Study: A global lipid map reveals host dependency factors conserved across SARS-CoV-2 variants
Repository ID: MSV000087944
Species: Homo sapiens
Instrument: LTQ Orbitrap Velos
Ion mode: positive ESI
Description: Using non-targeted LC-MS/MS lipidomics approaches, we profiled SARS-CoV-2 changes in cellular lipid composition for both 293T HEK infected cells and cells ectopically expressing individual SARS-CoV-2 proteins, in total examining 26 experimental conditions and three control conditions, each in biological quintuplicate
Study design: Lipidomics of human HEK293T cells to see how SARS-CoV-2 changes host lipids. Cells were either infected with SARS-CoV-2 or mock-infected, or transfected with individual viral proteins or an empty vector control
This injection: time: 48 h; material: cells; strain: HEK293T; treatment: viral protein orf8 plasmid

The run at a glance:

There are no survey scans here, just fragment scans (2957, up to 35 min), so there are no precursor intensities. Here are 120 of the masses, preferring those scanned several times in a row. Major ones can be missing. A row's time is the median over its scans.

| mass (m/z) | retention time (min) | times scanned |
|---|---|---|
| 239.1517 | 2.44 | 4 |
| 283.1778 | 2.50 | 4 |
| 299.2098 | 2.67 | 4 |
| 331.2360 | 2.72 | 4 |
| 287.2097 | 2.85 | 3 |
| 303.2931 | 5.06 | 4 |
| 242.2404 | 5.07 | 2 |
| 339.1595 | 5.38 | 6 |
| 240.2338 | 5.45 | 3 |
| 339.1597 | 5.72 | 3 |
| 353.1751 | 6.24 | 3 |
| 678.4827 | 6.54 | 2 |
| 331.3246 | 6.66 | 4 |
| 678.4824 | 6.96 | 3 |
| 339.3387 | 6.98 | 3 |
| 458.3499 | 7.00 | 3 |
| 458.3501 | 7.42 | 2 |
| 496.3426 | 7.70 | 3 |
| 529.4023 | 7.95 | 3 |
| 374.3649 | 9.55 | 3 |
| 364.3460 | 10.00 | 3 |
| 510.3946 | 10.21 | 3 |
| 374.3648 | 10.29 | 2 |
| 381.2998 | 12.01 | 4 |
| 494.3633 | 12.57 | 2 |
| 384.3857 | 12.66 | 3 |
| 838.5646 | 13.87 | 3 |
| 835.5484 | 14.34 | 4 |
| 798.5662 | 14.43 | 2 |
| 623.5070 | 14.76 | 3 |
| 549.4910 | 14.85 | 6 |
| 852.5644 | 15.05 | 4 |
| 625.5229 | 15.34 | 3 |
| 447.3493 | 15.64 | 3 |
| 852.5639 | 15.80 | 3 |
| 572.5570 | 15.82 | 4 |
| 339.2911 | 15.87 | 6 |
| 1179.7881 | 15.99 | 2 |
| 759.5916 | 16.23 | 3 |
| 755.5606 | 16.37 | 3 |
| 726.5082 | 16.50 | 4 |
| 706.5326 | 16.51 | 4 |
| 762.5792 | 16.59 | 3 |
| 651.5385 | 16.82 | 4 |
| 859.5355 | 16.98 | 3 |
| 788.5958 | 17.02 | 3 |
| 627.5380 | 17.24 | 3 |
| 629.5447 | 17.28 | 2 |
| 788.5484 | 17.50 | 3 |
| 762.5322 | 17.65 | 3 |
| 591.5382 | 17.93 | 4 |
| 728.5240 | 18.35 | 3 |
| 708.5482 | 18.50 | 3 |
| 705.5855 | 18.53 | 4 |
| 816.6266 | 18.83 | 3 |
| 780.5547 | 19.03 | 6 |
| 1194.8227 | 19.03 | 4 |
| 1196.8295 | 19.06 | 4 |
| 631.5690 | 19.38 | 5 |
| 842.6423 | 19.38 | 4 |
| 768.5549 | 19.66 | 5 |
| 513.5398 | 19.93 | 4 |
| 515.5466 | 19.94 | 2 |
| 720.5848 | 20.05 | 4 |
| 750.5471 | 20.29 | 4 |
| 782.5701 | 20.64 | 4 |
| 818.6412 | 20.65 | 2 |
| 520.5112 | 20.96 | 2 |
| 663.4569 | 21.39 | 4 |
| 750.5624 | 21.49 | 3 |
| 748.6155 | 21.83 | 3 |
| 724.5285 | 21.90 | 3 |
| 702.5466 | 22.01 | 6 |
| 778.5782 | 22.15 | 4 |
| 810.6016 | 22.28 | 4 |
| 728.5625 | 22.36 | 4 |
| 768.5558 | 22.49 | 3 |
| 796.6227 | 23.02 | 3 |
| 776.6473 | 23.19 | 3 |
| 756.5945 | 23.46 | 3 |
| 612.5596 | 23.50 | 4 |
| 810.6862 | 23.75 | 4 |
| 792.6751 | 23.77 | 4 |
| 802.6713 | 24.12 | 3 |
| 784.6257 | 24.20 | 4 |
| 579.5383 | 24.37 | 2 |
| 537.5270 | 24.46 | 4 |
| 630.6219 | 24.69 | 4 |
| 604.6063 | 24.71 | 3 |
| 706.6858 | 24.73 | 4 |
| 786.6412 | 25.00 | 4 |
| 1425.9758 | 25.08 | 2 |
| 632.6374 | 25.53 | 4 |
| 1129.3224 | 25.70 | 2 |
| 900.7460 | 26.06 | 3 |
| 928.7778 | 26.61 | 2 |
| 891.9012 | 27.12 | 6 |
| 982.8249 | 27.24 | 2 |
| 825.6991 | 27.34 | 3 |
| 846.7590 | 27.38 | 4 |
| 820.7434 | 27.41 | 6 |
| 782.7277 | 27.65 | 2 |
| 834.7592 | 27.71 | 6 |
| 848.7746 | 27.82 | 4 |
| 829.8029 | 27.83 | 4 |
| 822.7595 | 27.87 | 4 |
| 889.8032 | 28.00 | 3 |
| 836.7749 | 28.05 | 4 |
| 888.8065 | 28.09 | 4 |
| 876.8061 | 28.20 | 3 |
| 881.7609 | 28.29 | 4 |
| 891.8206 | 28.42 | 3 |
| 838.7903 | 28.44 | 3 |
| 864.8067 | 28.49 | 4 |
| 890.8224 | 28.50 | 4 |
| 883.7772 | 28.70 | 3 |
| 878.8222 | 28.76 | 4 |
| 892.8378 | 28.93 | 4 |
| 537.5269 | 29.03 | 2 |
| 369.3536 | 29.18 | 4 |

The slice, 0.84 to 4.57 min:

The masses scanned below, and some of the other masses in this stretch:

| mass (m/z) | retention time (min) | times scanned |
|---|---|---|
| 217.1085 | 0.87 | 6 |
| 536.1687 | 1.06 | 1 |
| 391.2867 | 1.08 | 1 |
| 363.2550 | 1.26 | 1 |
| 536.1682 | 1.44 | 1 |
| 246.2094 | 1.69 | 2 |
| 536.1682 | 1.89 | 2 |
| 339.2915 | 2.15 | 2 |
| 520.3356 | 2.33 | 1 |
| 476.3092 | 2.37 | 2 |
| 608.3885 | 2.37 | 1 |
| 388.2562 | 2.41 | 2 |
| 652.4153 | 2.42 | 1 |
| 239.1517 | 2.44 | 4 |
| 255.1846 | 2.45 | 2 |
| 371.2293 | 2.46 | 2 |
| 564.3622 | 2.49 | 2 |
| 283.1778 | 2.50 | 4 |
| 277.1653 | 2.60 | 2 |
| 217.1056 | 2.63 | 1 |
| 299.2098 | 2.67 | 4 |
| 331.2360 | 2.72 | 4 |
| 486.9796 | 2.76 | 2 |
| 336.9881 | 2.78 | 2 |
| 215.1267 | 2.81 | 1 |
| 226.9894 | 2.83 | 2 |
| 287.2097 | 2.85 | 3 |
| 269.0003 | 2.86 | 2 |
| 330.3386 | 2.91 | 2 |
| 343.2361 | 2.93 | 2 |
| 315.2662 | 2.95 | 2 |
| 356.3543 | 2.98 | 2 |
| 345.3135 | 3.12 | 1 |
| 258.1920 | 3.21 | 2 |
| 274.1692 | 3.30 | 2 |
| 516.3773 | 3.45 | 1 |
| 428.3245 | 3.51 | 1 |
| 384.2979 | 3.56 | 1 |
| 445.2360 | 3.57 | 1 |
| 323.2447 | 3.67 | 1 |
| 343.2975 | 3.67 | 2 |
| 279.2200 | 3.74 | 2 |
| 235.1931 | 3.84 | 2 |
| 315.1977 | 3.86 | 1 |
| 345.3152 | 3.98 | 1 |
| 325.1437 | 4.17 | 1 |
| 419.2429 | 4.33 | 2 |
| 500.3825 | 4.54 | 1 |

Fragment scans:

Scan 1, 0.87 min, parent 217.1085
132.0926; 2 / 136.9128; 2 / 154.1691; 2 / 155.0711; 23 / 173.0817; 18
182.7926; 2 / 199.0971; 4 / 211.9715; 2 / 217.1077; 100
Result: Best formula C10H16O5 as [M+H]+; not identified further.
Peak assignments: 155.0711 C8H11O3+; 173.0817 C8H13O4+; 199.0971 C10H15O4+; 217.1077 C10H17O5+ precursor

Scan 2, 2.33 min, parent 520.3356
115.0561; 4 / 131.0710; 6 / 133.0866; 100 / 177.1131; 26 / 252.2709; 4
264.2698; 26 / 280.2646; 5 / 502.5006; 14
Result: Composition C22H50NO12+; not identified further. Estimated probability 0.99. Likely class: Organooxygen compounds.
Peak assignments: 131.0710 C6H11O3+; 133.0866 C6H13O3+; 177.1131 C8H17O4+; 252.2709 C17H34N+; 264.2698 C18H34N+; 280.2646 C18H34NO+

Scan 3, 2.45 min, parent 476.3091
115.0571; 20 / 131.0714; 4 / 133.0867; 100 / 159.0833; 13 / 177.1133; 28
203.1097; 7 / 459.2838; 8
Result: Best structure, with high confidence: decaethylene glycol, OCCOCCOCCOCCOCCOCCOCCOCCOCCOCCO (C20H42O11, [M+NH4]+). Estimated probability 0.91. Likely class: Organooxygen compounds.
Peak assignments: 131.0714 C6H11O3+; 133.0867 C6H13O3+ (piece *CCOCCOCCO); 177.1133 C8H17O4+ (piece *CCOCCOCCOCCO); 459.2838 C20H43O11+
Structure candidates for C20H42O11 [M+NH4]+, most likely first: 0.91 decaethylene glycol, OCCOCCOCCOCCOCCOCCOCCOCCOCCOCCO; 0.09 not listed

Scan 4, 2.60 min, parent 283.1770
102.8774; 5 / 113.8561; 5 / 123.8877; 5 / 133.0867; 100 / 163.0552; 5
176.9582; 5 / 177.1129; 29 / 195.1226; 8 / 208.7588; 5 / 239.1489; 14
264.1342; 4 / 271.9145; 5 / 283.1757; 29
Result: Tentatively Hexaethylene glycol, OCCOCCOCCOCCOCCOCCO (C12H26O7, [M+H]+). Estimated probability 0.57. Likely class: Organooxygen compounds. A better scan would help confirm this.
Peak assignments: 133.0867 C6H13O3+; 177.1129 C8H17O4+; 283.1757 C12H27O7+ precursor
Structure candidates for C12H26O7 [M+H]+, most likely first: 0.57 Hexaethylene glycol, OCCOCCOCCOCCOCCOCCO; 0.43 not listed

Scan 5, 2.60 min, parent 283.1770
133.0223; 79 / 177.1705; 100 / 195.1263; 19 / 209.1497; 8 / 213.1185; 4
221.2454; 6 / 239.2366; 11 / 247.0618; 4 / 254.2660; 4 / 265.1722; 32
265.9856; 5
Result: Composition C12H27O7+; not identified further. A better scan would help confirm this. Some main peaks are unassigned, so the spectrum may be mixed.

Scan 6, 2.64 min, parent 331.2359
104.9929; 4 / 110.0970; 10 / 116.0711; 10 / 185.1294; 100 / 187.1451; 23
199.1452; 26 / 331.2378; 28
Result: Ranked ion formulas (unconfirmed): C15H31N4O4+, score 0.89. Top candidate: [M+H]+ of C15H30N4O4. Assuming C15H31N4O4+: assigned ions: 199.1452 C10H19N2O2+, 187.1451 C9H19N2O2+, 185.1294 C9H17N2O2+, 116.0711 C5H10NO2+, 110.0970 C7H12N+.

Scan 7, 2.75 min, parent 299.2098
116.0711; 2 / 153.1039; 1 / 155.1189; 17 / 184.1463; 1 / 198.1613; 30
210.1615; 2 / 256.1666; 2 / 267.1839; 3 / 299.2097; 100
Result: Ranked ion formulas (unconfirmed): C14H27N4O3+, score 0.70. Top candidate: [M+H]+ of C14H26N4O3. Assuming C14H27N4O3+: peaks explained: 267.1839 C13H23N4O2+, 256.1666 C12H22N3O3+, 210.1615 C11H20N3O+, 198.1613 C10H20N3O+, 184.1463 C9H18N3O+, 155.1189 C8H15N2O+, 153.1039 C8H13N2O+, 116.0711 C5H10NO2+.

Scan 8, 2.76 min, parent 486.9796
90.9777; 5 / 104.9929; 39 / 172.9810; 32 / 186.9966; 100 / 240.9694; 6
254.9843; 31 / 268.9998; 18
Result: Likely salt cluster ion: C10H12O10F3Na6+. Estimated probability 0.77.

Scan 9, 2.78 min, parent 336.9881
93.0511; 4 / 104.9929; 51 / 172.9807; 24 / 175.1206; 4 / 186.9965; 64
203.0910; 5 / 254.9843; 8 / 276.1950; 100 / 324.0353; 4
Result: Likely inorganic or metal-containing ion. A better scan would help confirm this. Estimated probability 0.78.

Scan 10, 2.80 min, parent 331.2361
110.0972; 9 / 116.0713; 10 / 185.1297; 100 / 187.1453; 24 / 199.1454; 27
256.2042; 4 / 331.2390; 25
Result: Ranked ion formulas (unconfirmed): C15H31N4O4+, score 0.68. Top candidate: [M+H]+ of C15H30N4O4. Assuming C15H31N4O4+: assigned ions: 256.2042 C13H26N3O2+, 199.1454 C10H19N2O2+, 187.1453 C9H19N2O2+, 185.1297 C9H17N2O2+, 116.0713 C5H10NO2+, 110.0972 C7H12N+.

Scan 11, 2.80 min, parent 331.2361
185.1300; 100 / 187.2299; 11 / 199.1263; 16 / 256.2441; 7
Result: Ranked ion formulas (unconfirmed): C15H31N4O4+, score 0.12.

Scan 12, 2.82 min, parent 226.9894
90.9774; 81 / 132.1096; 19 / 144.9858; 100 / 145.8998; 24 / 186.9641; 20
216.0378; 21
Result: Likely inorganic or metal-containing ion. Estimated probability 0.65.

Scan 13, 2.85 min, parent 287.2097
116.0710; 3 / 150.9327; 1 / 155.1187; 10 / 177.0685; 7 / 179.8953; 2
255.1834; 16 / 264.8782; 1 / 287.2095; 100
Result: Precursor loses CH4O to 255.1834. Fragments with one fitting formula: 155.1187 C8H15N2O+, 116.0710 C5H10NO2+.

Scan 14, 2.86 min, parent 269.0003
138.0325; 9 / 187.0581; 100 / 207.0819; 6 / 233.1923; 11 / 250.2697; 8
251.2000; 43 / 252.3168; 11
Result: Likely salt cluster ion: C6H9O6Na4+. A better scan would help confirm this. Estimated probability 0.95.

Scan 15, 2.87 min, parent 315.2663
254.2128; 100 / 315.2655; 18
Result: Ranked ion formulas (unconfirmed): C17H35N2O3+, score 0.37.

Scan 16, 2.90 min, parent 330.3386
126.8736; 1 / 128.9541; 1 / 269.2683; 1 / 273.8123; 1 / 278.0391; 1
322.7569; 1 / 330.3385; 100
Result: Tentative composition C20H44NO2+.

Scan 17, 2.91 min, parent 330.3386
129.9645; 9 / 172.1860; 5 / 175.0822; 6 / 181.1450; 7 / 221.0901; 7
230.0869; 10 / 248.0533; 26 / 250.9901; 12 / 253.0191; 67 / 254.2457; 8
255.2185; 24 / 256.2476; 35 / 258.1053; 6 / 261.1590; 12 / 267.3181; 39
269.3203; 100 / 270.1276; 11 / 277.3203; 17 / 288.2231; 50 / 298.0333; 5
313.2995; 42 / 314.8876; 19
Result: Tentative composition C20H44NO2+. Some main peaks are unassigned, so the spectrum may be mixed.

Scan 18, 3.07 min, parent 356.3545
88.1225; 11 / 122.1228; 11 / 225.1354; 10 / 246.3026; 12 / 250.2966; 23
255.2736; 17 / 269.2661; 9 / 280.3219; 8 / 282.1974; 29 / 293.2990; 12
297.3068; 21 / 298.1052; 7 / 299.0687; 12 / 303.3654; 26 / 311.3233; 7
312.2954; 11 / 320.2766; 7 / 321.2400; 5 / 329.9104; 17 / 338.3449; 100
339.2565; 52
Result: Composition C22H46NO2+; not identified further. Some main peaks are unassigned, so the spectrum may be mixed.

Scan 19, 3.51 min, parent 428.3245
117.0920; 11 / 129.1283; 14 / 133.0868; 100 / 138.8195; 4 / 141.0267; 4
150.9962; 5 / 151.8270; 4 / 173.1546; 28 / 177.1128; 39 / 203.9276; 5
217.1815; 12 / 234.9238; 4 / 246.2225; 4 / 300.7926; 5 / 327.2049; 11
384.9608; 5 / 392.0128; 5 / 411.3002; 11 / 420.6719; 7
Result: C20H46NO8+; most likely C20H42O8 as [M+NH4]+. No structure assigned. Estimated probability 0.98. Likely class: Organooxygen compounds.
Peak assignments: 117.0920 C6H13O2+; 129.1283 C8H17O+; 133.0868 C6H13O3+; 173.1546 C10H21O2+; 177.1128 C8H17O4+; 217.1815 C12H25O3+
Structure candidates for C20H42O8 [M+NH4]+, most likely first: 0.51 CCCCCCOCCOCCOCCOCCOCCOCCOCCO; 0.10 CCC(C)CCOCCOCCOCCOCCOCCOCCOCCO; 0.06 CC(C)(C)CCOCCOCCOCCOCCOCCOCCOCCO; 0.03 CCCC(C)COCCOCCOCCOCCOCCOCCOCCO; 0.30 not listed

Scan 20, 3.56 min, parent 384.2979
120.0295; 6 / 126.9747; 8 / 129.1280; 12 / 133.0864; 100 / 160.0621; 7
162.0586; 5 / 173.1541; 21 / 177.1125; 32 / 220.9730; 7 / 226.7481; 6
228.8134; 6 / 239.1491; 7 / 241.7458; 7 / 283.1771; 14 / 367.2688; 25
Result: C18H42NO7+; most likely C18H38O7 as [M+NH4]+. No structure assigned. Estimated probability 0.96. Likely class: Organooxygen compounds.
Peak assignments: 129.1280 C8H17O+; 133.0864 C6H13O3+; 160.0621 C6H10NO4+; 173.1541 C10H21O2+; 177.1125 C8H17O4+; 283.1771 C12H27O7+
Structure candidates for C18H38O7 [M+NH4]+, most likely first: 0.43 CCCCCCOCCOCCOCCOCCOCCOCCO; 0.08 CCC(C)CCOCCOCCOCCOCCOCCOCCO; 0.49 not listed

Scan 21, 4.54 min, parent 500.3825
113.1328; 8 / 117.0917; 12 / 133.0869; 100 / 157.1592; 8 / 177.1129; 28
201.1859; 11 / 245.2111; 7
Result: C24H54NO9+; most likely C24H50O9 as [M+NH4]+. No structure assigned. Estimated probability 0.99. Likely class: Organooxygen compounds.
Peak assignments: 113.1328 C8H17+; 117.0917 C6H13O2+; 133.0869 C6H13O3+; 157.1592 C10H21O+; 177.1129 C8H17O4+; 201.1859 C12H25O2+
Structure candidates for C24H50O9 [M+NH4]+, most likely first: 0.47 CCCCCCCCOCCOCCOCCOCCOCCOCCOCCOCCO; 0.09 CCCCC(CC)COCCOCCOCCOCCOCCOCCOCCOCCO; 0.44 not listed

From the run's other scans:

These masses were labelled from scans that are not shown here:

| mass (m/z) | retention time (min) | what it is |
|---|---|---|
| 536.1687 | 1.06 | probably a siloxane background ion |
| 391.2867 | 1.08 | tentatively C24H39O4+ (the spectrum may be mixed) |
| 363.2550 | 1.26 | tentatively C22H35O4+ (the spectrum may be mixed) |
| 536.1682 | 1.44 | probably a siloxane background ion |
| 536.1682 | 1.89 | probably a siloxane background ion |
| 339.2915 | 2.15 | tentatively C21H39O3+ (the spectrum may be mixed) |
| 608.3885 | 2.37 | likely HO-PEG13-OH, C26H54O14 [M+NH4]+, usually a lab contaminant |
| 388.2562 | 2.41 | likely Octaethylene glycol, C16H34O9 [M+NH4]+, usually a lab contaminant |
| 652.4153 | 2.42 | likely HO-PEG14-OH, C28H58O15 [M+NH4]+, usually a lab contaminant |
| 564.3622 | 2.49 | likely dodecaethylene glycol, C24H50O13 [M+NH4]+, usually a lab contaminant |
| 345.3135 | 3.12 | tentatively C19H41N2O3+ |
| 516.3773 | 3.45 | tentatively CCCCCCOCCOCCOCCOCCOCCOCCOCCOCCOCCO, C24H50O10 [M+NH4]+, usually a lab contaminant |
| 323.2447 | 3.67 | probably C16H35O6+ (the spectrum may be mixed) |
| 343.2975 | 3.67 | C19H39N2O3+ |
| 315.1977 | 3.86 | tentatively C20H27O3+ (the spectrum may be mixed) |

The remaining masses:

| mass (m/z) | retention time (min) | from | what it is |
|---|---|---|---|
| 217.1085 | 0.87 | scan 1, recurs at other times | probably C10H16O5 [M+H]+ (perhaps background, or a peak's tail) |
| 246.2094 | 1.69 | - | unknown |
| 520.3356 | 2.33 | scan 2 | C22H50NO12+ |
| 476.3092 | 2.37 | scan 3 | decaethylene glycol, C20H42O11 [M+NH4]+, usually a lab contaminant |
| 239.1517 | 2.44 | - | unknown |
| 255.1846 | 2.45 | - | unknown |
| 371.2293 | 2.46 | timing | probably [M+H]+ of the molecule that gives 388.2562 (likely Octaethylene glycol), usually a lab contaminant |
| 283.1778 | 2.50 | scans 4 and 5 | tentatively Hexaethylene glycol, C12H26O7 [M+H]+, usually a lab contaminant |
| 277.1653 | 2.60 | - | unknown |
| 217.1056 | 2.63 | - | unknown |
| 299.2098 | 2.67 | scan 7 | unknown |
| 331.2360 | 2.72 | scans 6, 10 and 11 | unknown |
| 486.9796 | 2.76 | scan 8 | probably a salt cluster ion |
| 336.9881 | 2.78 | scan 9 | probably an inorganic or metal-containing ion |
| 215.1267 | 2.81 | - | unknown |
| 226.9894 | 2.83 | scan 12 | probably an inorganic or metal-containing ion |
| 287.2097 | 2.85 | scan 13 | unknown |
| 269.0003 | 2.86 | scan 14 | probably a salt cluster ion |
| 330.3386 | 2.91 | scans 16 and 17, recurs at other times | tentatively C20H44NO2+ (perhaps background, or a peak's tail) |
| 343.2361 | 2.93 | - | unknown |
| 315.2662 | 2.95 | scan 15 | unknown |
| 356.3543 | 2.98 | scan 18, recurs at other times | probably C22H46NO2+ (the spectrum may be mixed) (perhaps background, or a peak's tail) |
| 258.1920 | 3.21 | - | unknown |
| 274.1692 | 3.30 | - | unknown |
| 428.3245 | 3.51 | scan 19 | probably C20H42O8 [M+NH4]+ |
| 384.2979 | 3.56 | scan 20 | probably C18H38O7 [M+NH4]+ |
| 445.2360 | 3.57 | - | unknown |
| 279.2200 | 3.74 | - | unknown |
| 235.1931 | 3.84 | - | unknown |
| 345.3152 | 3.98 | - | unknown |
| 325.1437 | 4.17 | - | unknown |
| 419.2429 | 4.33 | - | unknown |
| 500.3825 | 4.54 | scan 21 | probably C24H50O9 [M+NH4]+ |

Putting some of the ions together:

- At 2.41 min, 2 masses probably come from one molecule, likely Octaethylene glycol (C16H34O9), usually a lab contaminant: 388.2562 [M+NH4]+ and 371.2293 [M+H]+.